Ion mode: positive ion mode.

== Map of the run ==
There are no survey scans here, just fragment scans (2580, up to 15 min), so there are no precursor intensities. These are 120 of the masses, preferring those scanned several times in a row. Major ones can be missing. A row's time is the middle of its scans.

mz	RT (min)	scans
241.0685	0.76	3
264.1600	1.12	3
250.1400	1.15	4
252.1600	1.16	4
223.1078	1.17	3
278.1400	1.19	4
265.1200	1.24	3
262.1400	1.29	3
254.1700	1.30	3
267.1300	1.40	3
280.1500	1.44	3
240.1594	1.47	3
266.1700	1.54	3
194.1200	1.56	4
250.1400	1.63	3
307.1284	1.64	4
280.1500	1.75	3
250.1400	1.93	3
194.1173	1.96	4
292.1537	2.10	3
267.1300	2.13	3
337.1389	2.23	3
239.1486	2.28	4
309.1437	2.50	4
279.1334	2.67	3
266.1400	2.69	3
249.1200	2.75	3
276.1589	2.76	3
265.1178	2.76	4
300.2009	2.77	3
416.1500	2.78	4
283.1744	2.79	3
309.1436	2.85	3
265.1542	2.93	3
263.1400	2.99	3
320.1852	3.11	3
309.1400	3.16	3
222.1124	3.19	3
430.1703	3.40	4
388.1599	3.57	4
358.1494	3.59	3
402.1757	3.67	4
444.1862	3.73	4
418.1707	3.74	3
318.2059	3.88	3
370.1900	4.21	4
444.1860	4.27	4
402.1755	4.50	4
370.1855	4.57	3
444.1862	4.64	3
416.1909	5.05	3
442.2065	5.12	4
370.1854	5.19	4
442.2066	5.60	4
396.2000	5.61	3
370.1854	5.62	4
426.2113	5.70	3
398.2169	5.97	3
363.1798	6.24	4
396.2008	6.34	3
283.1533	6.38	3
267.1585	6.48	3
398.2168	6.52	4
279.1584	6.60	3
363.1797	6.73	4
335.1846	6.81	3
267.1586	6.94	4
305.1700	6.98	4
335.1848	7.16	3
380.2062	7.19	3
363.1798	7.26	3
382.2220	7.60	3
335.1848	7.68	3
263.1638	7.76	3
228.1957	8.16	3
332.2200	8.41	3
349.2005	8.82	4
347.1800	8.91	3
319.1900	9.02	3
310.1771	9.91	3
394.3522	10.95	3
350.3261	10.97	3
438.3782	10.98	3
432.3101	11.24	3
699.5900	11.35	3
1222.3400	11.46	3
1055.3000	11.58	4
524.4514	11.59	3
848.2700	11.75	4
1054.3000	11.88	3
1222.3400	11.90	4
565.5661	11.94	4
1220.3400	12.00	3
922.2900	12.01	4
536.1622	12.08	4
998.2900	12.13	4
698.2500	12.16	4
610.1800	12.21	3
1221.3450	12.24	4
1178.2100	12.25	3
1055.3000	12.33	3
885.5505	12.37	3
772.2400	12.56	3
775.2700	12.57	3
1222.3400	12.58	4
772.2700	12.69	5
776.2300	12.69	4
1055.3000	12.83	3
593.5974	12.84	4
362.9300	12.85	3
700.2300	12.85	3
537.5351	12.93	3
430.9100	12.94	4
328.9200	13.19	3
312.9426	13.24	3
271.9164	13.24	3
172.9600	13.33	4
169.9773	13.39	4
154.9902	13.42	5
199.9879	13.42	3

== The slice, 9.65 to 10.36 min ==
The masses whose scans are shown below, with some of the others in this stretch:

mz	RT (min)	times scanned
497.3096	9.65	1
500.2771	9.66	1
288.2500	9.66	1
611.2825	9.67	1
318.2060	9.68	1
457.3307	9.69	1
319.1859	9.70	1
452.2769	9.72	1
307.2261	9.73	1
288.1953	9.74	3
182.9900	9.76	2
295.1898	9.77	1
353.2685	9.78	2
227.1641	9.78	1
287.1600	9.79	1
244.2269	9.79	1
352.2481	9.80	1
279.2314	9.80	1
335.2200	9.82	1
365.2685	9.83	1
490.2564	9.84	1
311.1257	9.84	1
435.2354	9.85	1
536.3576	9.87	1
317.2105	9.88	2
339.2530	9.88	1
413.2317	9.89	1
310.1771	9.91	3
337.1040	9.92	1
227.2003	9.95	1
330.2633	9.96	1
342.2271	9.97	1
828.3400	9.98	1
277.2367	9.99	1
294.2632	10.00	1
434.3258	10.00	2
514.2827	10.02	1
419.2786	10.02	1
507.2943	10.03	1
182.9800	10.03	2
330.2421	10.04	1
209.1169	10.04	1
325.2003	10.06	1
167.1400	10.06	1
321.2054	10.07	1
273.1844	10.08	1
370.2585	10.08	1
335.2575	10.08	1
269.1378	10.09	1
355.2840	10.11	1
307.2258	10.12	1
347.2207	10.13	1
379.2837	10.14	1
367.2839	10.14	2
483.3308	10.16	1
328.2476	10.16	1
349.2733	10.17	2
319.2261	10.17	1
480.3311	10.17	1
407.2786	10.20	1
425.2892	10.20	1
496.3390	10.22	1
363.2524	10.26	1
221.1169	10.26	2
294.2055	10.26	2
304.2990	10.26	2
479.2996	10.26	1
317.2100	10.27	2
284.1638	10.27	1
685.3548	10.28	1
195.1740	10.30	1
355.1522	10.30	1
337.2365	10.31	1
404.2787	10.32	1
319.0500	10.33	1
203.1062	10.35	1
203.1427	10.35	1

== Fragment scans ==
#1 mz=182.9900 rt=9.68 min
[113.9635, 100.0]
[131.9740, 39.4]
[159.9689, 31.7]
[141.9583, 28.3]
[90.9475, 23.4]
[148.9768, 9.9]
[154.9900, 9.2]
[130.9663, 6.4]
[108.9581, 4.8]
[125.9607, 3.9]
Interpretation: Reads as inorganic or metal-containing ion. (p = 0.80)

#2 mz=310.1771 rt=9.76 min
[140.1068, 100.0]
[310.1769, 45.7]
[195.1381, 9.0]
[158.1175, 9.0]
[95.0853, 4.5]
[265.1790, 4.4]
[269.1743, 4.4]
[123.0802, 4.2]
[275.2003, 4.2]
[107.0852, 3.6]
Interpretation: Tentative composition C18H25NNaO2+. Another ion of the same compound would help confirm this. (p = 0.90).
Peak formulas, by exact mass: m/z 310.1769 C18H25NNaO2+ precursor; m/z 195.1381 C12H19O2+; m/z 158.1175 C8H16NO2+; m/z 140.1068 C8H14NO+; m/z 123.0802 C8H11O+; m/z 95.0853 C7H11+

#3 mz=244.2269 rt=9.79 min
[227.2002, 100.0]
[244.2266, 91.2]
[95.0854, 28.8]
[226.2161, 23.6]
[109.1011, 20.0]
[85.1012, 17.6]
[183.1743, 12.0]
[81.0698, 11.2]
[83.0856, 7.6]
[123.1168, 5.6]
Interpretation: Tentatively N-lauroylethanolamine, CCCCCCCCCCCC(=O)NCCO or a related isomer (C14H29NO2, [M+H]+). (p = 0.52).
Peak formulas, by exact mass: m/z 244.2266 C14H30NO2+ precursor; m/z 227.2002 C14H27O2+ loss of NH3; m/z 226.2161 C14H28NO+ loss of H2O; m/z 183.1743 C12H23O+ loss of C2H7NO; m/z 123.1168 C9H15+; m/z 109.1011 C8H13+; m/z 95.0854 C7H11+; m/z 85.1012 C6H13+; m/z 83.0856 C6H11+; m/z 81.0698 C6H9+

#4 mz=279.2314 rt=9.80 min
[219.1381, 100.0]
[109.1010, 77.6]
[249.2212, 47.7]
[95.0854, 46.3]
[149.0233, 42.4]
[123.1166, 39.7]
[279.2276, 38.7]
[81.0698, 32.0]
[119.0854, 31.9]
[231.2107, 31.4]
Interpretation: Ion formula C18H31O2+; adduct and structure open. (p = 0.98).
Peak formulas, by exact mass: m/z 249.2212 C17H29O+ loss of CH2O; m/z 231.2107 C17H27+ loss of CH4O2; m/z 123.1166 C9H15+; m/z 119.0854 C9H11+; m/z 109.1010 C8H13+; m/z 95.0854 C7H11+; m/z 81.0698 C6H9+

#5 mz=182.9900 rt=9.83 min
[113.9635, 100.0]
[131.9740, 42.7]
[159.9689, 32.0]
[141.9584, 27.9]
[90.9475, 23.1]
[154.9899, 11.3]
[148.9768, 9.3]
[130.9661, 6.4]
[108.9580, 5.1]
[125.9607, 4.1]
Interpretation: Reads as inorganic or metal-containing ion. (p = 0.80)

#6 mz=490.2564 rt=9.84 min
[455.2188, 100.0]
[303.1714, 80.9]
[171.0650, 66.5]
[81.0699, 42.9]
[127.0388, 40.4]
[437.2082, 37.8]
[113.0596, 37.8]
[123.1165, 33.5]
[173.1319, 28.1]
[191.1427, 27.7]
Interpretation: Neutral losses: H2O + NH3 to 455.2188. By mass alone: 173.1319 C13H17+, 127.0388 C6H7O3+, 123.1165 C9H15+, 113.0596 C6H9O2+, 81.0699 C6H9+. Ranked ion formulas (unconfirmed): C23H41NO8P+, score 0.33.

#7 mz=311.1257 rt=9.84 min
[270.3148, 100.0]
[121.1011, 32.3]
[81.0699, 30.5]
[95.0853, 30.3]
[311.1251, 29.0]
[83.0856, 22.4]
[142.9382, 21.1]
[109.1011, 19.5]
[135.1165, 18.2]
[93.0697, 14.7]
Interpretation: By mass alone: 135.1165 C10H15+, 121.1011 C9H13+, 109.1011 C8H13+, 95.0853 C7H11+, 93.0697 C7H9+, 83.0856 C6H11+, 81.0699 C6H9+.

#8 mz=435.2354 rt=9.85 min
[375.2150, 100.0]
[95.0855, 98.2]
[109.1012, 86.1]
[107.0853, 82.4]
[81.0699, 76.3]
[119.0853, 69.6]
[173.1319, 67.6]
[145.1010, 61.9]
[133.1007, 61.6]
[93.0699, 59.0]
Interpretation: Neutral losses: C2H4O2 to 375.2150. By mass alone: 173.1319 C13H17+, 145.1010 C11H13+, 133.1007 C10H13+, 119.0853 C9H11+, 109.1012 C8H13+, 107.0853 C8H11+, 95.0855 C7H11+, 93.0699 C7H9+, 81.0699 C6H9+.

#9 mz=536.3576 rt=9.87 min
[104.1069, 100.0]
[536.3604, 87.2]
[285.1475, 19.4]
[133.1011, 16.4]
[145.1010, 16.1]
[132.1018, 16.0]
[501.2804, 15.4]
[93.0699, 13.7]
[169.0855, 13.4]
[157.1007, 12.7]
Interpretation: Ion formula C30H50NO7+; adduct and structure open. (p = 0.96).
Peak formulas, by exact mass: m/z 536.3604 C30H50NO7+ precursor; m/z 285.1475 C18H21O3+; m/z 169.0855 C9H13O3+; m/z 157.1007 C12H13+; m/z 145.1010 C11H13+; m/z 133.1011 C10H13+; m/z 132.1018 C6H14NO2+; m/z 104.1069 C5H14NO+; m/z 93.0699 C7H9+

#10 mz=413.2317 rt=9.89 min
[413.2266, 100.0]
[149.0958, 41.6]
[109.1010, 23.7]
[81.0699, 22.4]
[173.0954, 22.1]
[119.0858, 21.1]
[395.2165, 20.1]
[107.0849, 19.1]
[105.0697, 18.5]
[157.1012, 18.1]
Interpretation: Ranked ion formulas (unconfirmed): C25H33O5+, score 0.81. If C25H33O5+: assigned product ions: 173.0954 C12H13O+, 157.1012 C12H13+, 149.0958 C10H13O+, 119.0858 C9H11+, 109.1010 C8H13+, 107.0849 C8H11+, 105.0697 C8H9+, 81.0699 C6H9+.

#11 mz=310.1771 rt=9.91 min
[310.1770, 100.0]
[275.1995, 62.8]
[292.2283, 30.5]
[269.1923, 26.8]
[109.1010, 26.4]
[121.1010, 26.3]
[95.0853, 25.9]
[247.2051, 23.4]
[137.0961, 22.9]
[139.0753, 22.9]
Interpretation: By mass alone: 137.0961 C9H13O+, 121.1010 C9H13+, 109.1010 C8H13+, 95.0853 C7H11+.

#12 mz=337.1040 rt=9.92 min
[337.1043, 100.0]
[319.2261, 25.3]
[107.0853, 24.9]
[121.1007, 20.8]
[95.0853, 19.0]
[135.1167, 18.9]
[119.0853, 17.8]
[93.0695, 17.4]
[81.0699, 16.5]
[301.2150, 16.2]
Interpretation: Tentative composition C18H18NaO5+. (p = 0.61).
Peak formulas, by exact mass: m/z 337.1043 C18H18NaO5+ precursor; m/z 135.1167 C10H15+; m/z 121.1007 C9H13+; m/z 119.0853 C9H11+; m/z 107.0853 C8H11+; m/z 95.0853 C7H11+; m/z 93.0695 C7H9+; m/z 81.0699 C6H9+

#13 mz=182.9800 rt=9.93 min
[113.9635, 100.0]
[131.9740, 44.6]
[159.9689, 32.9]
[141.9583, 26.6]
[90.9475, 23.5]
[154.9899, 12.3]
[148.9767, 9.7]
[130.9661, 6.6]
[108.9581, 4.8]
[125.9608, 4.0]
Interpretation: Reads as inorganic or metal-containing ion. (p = 0.80)

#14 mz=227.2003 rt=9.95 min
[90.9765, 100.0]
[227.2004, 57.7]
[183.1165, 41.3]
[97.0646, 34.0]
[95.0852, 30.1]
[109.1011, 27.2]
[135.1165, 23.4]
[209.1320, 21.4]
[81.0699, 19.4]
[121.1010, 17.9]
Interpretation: Tentative composition C14H27O2+.

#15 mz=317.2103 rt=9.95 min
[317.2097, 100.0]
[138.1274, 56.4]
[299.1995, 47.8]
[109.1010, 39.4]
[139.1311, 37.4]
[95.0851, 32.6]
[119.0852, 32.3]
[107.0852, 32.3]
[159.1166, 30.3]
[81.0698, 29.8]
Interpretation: Ion formula C20H29O3+; adduct and structure open. (p = 1.00).
Ranked candidates for C20H28O3 [M+H]+: CC1=CCCC2(C)OC2CCC(C)=CC2OC(=O)C(C)=C2CC1: 0.04; CC1=CCC(=O)C(C)=CC(=O)C(O)C(C)=CC2C(CC1)C2(C)C: 0.04; Koumbalone A, CC1=CC(=O)C(O)C(C)=CCC(=O)C(C)=CC2C(CC1)C2(C)C: 0.03; other: 0.89
Peak formulas, by exact mass: m/z 317.2097 C20H29O3+ precursor; m/z 299.1995 C20H27O2+ loss of H2O; m/z 159.1166 C12H15+; m/z 119.0852 C9H11+; m/z 109.1010 C8H13+; m/z 107.0852 C8H11+; m/z 95.0851 C7H11+; m/z 81.0698 C6H9+

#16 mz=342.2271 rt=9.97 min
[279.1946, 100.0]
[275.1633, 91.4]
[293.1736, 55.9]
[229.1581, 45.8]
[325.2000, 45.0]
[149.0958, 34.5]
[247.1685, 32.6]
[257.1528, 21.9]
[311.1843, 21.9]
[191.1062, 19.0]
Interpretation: Ion formula C18H32NO5+; adduct and structure open. (p = 1.00).
Peak formulas, by exact mass: m/z 325.2000 C18H29O5+ loss of NH3; m/z 311.1843 C17H27O5+ loss of CH5N; m/z 293.1736 C17H25O4+; m/z 279.1946 C17H27O3+ loss of CH5NO2; m/z 275.1633 C17H23O3+; m/z 257.1528 C17H21O2+; m/z 247.1685 C16H23O2+; m/z 229.1581 C16H21O+; m/z 149.0958 C10H13O+

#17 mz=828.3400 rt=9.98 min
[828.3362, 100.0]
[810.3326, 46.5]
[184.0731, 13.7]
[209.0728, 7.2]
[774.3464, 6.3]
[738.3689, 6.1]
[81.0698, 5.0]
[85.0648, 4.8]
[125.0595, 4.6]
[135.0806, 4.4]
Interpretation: By mass alone: 135.0806 C9H11O+, 125.0595 C7H9O2+, 85.0648 C5H9O+, 81.0698 C6H9+.

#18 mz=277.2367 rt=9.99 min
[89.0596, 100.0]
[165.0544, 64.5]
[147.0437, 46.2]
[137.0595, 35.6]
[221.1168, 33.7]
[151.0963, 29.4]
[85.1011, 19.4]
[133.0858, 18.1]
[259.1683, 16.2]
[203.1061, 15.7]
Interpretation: Tentatively 2-[2-(2-nonoxyethoxy)ethoxy]ethanol, CCCCCCCCCOCCOCCOCCO or a related isomer (C15H32O4, [M+H]+). (p = 0.51).
Ranked candidates for C15H32O4 [M+H]+: 2-[2-(2-nonoxyethoxy)ethoxy]ethanol, CCCCCCCCCOCCOCCOCCO: 0.33; other: 0.67
Peak formulas, by exact mass: m/z 151.0963 C6H15O4+; m/z 85.1011 C6H13+

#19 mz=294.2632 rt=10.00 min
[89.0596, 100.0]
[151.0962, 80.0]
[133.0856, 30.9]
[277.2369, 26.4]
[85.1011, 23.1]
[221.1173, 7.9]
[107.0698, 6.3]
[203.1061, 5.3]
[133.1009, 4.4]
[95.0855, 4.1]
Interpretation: Elutes with scan 18, and the two masses fit one molecule, C15H32O4, as [M+H]+ there and [M+NH4]+ here. So this ion is probably C15H36NO4+.
Ranked candidates for C15H32O4 [M+NH4]+: 2-[2-(2-nonoxyethoxy)ethoxy]ethanol, CCCCCCCCCOCCOCCOCCO: 0.45; 2-[2-[2-(7-methyloctoxy)ethoxy]ethoxy]ethanol, CC(C)CCCCCCOCCOCCOCCO: 0.04; other: 0.51
Peak formulas, by exact mass: m/z 277.2369 C15H33O4+ loss of NH3; m/z 151.0962 C6H15O4+; m/z 133.1009 C10H13+; m/z 107.0698 C4H11O3+; m/z 95.0855 C7H11+; m/z 85.1011 C6H13+

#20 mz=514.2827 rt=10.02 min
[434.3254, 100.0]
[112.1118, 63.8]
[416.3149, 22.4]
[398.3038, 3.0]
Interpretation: Neutral losses: SO3 to 434.3254. Ranked ion formulas (unconfirmed): C26H44NO7S+, score 0.83. If right, neutral C26H43NO7S, [M+H]+. If C26H44NO7S+: assigned product ions: 434.3254 C26H44NO4+, 416.3149 C26H42NO3+, 112.1118 C7H14N+.

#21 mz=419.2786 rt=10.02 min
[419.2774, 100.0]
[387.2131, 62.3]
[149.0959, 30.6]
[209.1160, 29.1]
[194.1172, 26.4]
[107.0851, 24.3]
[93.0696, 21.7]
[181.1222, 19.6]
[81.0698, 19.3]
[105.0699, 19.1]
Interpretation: Tentative composition C25H39O5+. (p = 0.87).
Peak formulas, by exact mass: m/z 419.2774 C25H39O5+ precursor; m/z 209.1160 C12H17O3+; m/z 181.1222 C11H17O2+; m/z 149.0959 C10H13O+; m/z 107.0851 C8H11+; m/z 105.0699 C8H9+; m/z 93.0696 C7H9+; m/z 81.0698 C6H9+

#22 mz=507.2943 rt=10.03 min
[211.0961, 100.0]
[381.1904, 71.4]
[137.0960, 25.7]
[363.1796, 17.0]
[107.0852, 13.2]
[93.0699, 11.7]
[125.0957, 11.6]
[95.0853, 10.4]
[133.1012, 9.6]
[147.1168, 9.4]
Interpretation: Tentative composition C28H43O8+. (p = 0.82).
Peak formulas, by exact mass: m/z 381.1904 C20H29O7+; m/z 363.1796 C20H27O6+; m/z 211.0961 C11H15O4+; m/z 147.1168 C11H15+; m/z 137.0960 C9H13O+; m/z 133.1012 C10H13+; m/z 125.0957 C8H13O+; m/z 107.0852 C8H11+; m/z 95.0853 C7H11+; m/z 93.0699 C7H9+

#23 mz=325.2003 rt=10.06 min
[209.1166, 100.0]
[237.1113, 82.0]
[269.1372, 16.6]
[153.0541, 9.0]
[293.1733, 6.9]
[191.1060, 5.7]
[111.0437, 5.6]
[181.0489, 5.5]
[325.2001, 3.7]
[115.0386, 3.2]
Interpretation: Ion C18H29O5+, likely [M+H]+ of C18H28O5; structure open. (p = 0.84).
Peak formulas, by exact mass: m/z 325.2001 C18H29O5+ precursor; m/z 293.1733 C17H25O4+ loss of CH4O; m/z 269.1372 C14H21O5+ loss of C4H8; m/z 237.1113 C13H17O4+ loss of C5H12O; m/z 209.1166 C12H17O3+; m/z 191.1060 C12H15O2+; m/z 181.0489 C9H9O4+; m/z 153.0541 C8H9O3+; m/z 111.0437 C6H7O2+

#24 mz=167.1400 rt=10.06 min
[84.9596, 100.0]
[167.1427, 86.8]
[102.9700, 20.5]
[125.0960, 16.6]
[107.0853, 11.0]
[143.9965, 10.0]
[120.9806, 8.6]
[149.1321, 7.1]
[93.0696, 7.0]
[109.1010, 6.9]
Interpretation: Tentative composition C11H19O+. Much of the strong signal is not assigned to this ion.

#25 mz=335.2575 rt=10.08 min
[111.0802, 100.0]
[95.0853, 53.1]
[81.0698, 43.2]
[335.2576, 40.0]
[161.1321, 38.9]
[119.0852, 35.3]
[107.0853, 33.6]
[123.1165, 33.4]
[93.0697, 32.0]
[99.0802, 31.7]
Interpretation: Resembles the [M+H]+ spectrum of Dihydrotestosterone (CC12CCC3C(CCC4CC(=O)CCC43C)C1CCC2O, m/z 291.2319); the precursor differs by +C2H4O. Formula C21H34O3, [M+H]+. The formula is firmer than the structure.
Peak formulas, by exact mass: m/z 335.2576 C21H35O3+ precursor; m/z 161.1321 C12H17+; m/z 123.1165 C9H15+; m/z 119.0852 C9H11+; m/z 111.0802 C7H11O+; m/z 107.0853 C8H11+; m/z 99.0802 C6H11O+; m/z 95.0853 C7H11+; m/z 93.0697 C7H9+; m/z 81.0698 C6H9+

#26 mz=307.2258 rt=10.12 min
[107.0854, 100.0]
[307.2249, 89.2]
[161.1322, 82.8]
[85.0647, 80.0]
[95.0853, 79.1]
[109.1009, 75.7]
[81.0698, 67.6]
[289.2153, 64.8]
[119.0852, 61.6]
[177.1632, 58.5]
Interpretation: Ion formula C19H31O3+; adduct and structure open. (p = 1.00).
Peak formulas, by exact mass: m/z 307.2249 C19H31O3+ precursor; m/z 289.2153 C19H29O2+ loss of H2O; m/z 177.1632 C13H21+; m/z 161.1322 C12H17+; m/z 119.0852 C9H11+; m/z 109.1009 C8H13+; m/z 107.0854 C8H11+; m/z 95.0853 C7H11+; m/z 85.0647 C5H9O+; m/z 81.0698 C6H9+

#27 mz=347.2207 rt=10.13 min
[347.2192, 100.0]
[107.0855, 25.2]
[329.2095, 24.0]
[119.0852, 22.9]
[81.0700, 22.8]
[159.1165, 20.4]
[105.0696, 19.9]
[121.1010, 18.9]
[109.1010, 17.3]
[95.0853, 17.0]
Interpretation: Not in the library, but it fragments like terpestacin (CC1=CCC2(C)C(=O)C(=O)C(=C(C)CO)C2CCC(C)C(O)CCC(C)=CCC1) offset by -56.0626 = -C4H8. Formula C21H30O4, [M+H]+. The scaffold is a hypothesis.
Peak formulas, by exact mass: m/z 347.2192 C21H31O4+ precursor; m/z 329.2095 C21H29O3+ loss of H2O; m/z 159.1165 C12H15+; m/z 121.1010 C9H13+; m/z 119.0852 C9H11+; m/z 109.1010 C8H13+; m/z 107.0855 C8H11+; m/z 105.0696 C8H9+; m/z 95.0853 C7H11+; m/z 81.0700 C6H9+

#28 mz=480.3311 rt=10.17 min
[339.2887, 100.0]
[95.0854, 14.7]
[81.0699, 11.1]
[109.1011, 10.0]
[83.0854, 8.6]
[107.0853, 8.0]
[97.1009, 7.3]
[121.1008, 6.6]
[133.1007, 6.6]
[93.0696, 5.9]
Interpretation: Ion formula C27H46NO6+; adduct and structure open. (p = 0.92).
Peak formulas, by exact mass: m/z 339.2887 C21H39O3+; m/z 133.1007 C10H13+; m/z 121.1008 C9H13+; m/z 109.1011 C8H13+; m/z 107.0853 C8H11+; m/z 97.1009 C7H13+; m/z 95.0854 C7H11+; m/z 93.0696 C7H9+; m/z 83.0854 C6H11+; m/z 81.0699 C6H9+

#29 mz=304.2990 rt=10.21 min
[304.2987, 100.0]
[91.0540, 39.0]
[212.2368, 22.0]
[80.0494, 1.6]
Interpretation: Ion formula C21H38N+; adduct and structure open. (p = 1.00).
Peak formulas, by exact mass: m/z 304.2987 C21H38N+ precursor; m/z 212.2368 C14H30N+ loss of C7H8; m/z 91.0540 C7H7+; m/z 80.0494 C5H6N+

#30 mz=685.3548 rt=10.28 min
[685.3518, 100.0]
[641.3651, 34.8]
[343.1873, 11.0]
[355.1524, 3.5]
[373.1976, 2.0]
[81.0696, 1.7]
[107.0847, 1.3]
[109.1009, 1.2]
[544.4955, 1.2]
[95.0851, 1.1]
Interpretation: Ion C36H54NaO11+, likely [M+Na]+ of C36H54O11; structure open. (p = 0.90).
Peak formulas, by exact mass: m/z 685.3518 C36H54NaO11+ precursor; m/z 641.3651 C35H54NaO9+ loss of CO2; m/z 373.1976 C20H30NaO5+; m/z 343.1873 C19H28NaO4+; m/z 81.0696 C6H9+

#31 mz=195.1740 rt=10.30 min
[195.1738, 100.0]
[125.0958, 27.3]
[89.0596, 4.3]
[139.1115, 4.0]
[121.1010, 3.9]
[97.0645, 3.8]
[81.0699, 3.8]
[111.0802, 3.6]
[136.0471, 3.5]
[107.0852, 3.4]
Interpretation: Ion C13H23O+, likely [M+H]+ of C13H22O; structure open. (p = 0.95).
Peak formulas, by exact mass: m/z 195.1738 C13H23O+ precursor; m/z 139.1115 C9H15O+ loss of C4H8; m/z 125.0958 C8H13O+ loss of C5H10; m/z 121.1010 C9H13+ loss of C4H10O; m/z 111.0802 C7H11O+ loss of C6H12; m/z 107.0852 C8H11+ loss of C5H12O; m/z 97.0645 C6H9O+ loss of C7H14; m/z 81.0699 C6H9+

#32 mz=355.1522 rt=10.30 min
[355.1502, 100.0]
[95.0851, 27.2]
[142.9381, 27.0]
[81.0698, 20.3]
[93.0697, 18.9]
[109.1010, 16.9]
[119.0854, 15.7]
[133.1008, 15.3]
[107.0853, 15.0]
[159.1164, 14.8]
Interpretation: By mass alone: 159.1164 C12H15+, 133.1008 C10H13+, 119.0854 C9H11+, 109.1010 C8H13+, 107.0853 C8H11+, 95.0851 C7H11+, 93.0697 C7H9+, 81.0698 C6H9+.

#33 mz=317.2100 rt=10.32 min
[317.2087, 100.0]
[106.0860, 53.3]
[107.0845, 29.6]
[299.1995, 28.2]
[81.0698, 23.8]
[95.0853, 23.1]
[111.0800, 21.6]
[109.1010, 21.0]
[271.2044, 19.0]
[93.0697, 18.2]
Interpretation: Ion C20H29O3+, likely [M+H]+ of C20H28O3; structure open. (p = 0.84).
Ranked candidates for C20H28O3 [M+H]+: hydroxyretinoate, CC(C=CC1=C(C)C(O)CCC1(C)C)=CC=CC(C)=CC(=O)O: 0.14; Hardwickic acid, CC1CCC2(C)C(C(=O)O)=CCCC2C1(C)CCc1ccoc1: 0.05; other: 0.81
Peak formulas, by exact mass: m/z 317.2087 C20H29O3+ precursor; m/z 299.1995 C20H27O2+ loss of H2O; m/z 271.2044 C19H27O+ loss of CH2O2; m/z 111.0800 C7H11O+; m/z 109.1010 C8H13+; m/z 107.0845 C8H11+; m/z 95.0853 C7H11+; m/z 93.0697 C7H9+; m/z 81.0698 C6H9+

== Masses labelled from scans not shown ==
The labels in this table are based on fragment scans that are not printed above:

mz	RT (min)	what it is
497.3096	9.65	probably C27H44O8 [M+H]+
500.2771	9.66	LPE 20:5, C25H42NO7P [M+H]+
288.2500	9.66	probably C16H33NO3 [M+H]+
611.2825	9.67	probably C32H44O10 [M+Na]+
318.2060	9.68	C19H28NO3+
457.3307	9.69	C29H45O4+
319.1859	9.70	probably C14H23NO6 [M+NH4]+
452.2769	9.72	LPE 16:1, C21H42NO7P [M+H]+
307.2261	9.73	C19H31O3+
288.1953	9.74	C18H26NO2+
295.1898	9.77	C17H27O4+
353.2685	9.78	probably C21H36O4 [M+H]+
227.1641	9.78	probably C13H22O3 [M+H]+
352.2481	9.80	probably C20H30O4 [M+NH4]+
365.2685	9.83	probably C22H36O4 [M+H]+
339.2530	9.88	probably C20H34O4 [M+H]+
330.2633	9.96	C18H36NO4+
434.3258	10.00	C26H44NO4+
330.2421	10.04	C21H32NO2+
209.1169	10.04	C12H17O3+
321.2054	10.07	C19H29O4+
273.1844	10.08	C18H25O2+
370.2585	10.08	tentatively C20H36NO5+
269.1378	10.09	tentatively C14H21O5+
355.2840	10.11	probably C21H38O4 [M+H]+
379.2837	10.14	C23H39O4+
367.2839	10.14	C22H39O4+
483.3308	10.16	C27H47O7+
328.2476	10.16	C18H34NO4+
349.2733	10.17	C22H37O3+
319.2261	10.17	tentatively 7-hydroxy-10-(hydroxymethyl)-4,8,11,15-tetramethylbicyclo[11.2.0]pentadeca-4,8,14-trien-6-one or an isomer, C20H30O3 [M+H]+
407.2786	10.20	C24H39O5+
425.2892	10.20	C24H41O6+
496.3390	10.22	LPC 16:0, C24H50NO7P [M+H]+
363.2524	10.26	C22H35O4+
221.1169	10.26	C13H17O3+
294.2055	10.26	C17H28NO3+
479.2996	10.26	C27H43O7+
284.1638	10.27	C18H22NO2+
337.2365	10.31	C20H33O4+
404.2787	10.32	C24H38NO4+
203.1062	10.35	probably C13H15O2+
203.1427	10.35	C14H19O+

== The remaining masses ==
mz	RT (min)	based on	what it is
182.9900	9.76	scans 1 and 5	probably an inorganic or metal-containing ion
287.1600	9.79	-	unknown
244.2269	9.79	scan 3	tentatively N-lauroylethanolamine or an isomer, C14H29NO2 [M+H]+
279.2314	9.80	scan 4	C18H31O2+
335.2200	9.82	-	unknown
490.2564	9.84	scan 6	unknown
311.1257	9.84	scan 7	unknown
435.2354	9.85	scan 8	unknown
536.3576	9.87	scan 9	C30H50NO7+
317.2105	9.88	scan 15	C20H29O3+
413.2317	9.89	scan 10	unknown
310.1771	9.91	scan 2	tentatively C18H25NNaO2+
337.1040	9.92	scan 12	tentatively C18H18NaO5+
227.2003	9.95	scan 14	tentatively C14H27O2+
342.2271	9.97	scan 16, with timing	probably [M+NH4]+ of the molecule that gives 325.2003 (C18H28O5)
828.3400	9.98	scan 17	unknown
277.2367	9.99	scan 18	tentatively 2-[2-(2-nonoxyethoxy)ethoxy]ethanol or an isomer, C15H32O4 [M+H]+, usually a lab contaminant
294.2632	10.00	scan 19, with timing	probably [M+NH4]+ of the molecule that gives 277.2367 (tentatively 2-[2-(2-nonoxyethoxy)ethoxy]ethanol or an isomer), usually a lab contaminant
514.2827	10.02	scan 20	unknown
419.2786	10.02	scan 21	tentatively C25H39O5+
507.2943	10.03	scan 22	tentatively C28H43O8+
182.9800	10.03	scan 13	probably an inorganic or metal-containing ion
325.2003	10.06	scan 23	probably C18H28O5 [M+H]+
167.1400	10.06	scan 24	tentatively C11H19O+ (the spectrum may be mixed)
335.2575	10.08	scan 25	probably C21H34O3 [M+H]+
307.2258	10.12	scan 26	C19H31O3+
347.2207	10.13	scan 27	probably C21H30O4 [M+H]+
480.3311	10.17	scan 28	C27H46NO6+
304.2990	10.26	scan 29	C21H38N+
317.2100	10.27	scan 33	probably C20H28O3 [M+H]+
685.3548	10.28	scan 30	probably C36H54O11 [M+Na]+
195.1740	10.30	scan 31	probably C13H22O [M+H]+
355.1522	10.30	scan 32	unknown
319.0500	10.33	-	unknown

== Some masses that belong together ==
- At 9.99 min, 2 masses probably come from one molecule, tentatively 2-[2-(2-nonoxyethoxy)ethoxy]ethanol or an isomer (C15H32O4), usually a lab contaminant: 277.2367 [M+H]+ and 294.2632 [M+NH4]+.
- At 10.06 min, 2 masses probably come from one molecule, C18H28O5: 325.2003 [M+H]+ and 342.2271 [M+NH4]+.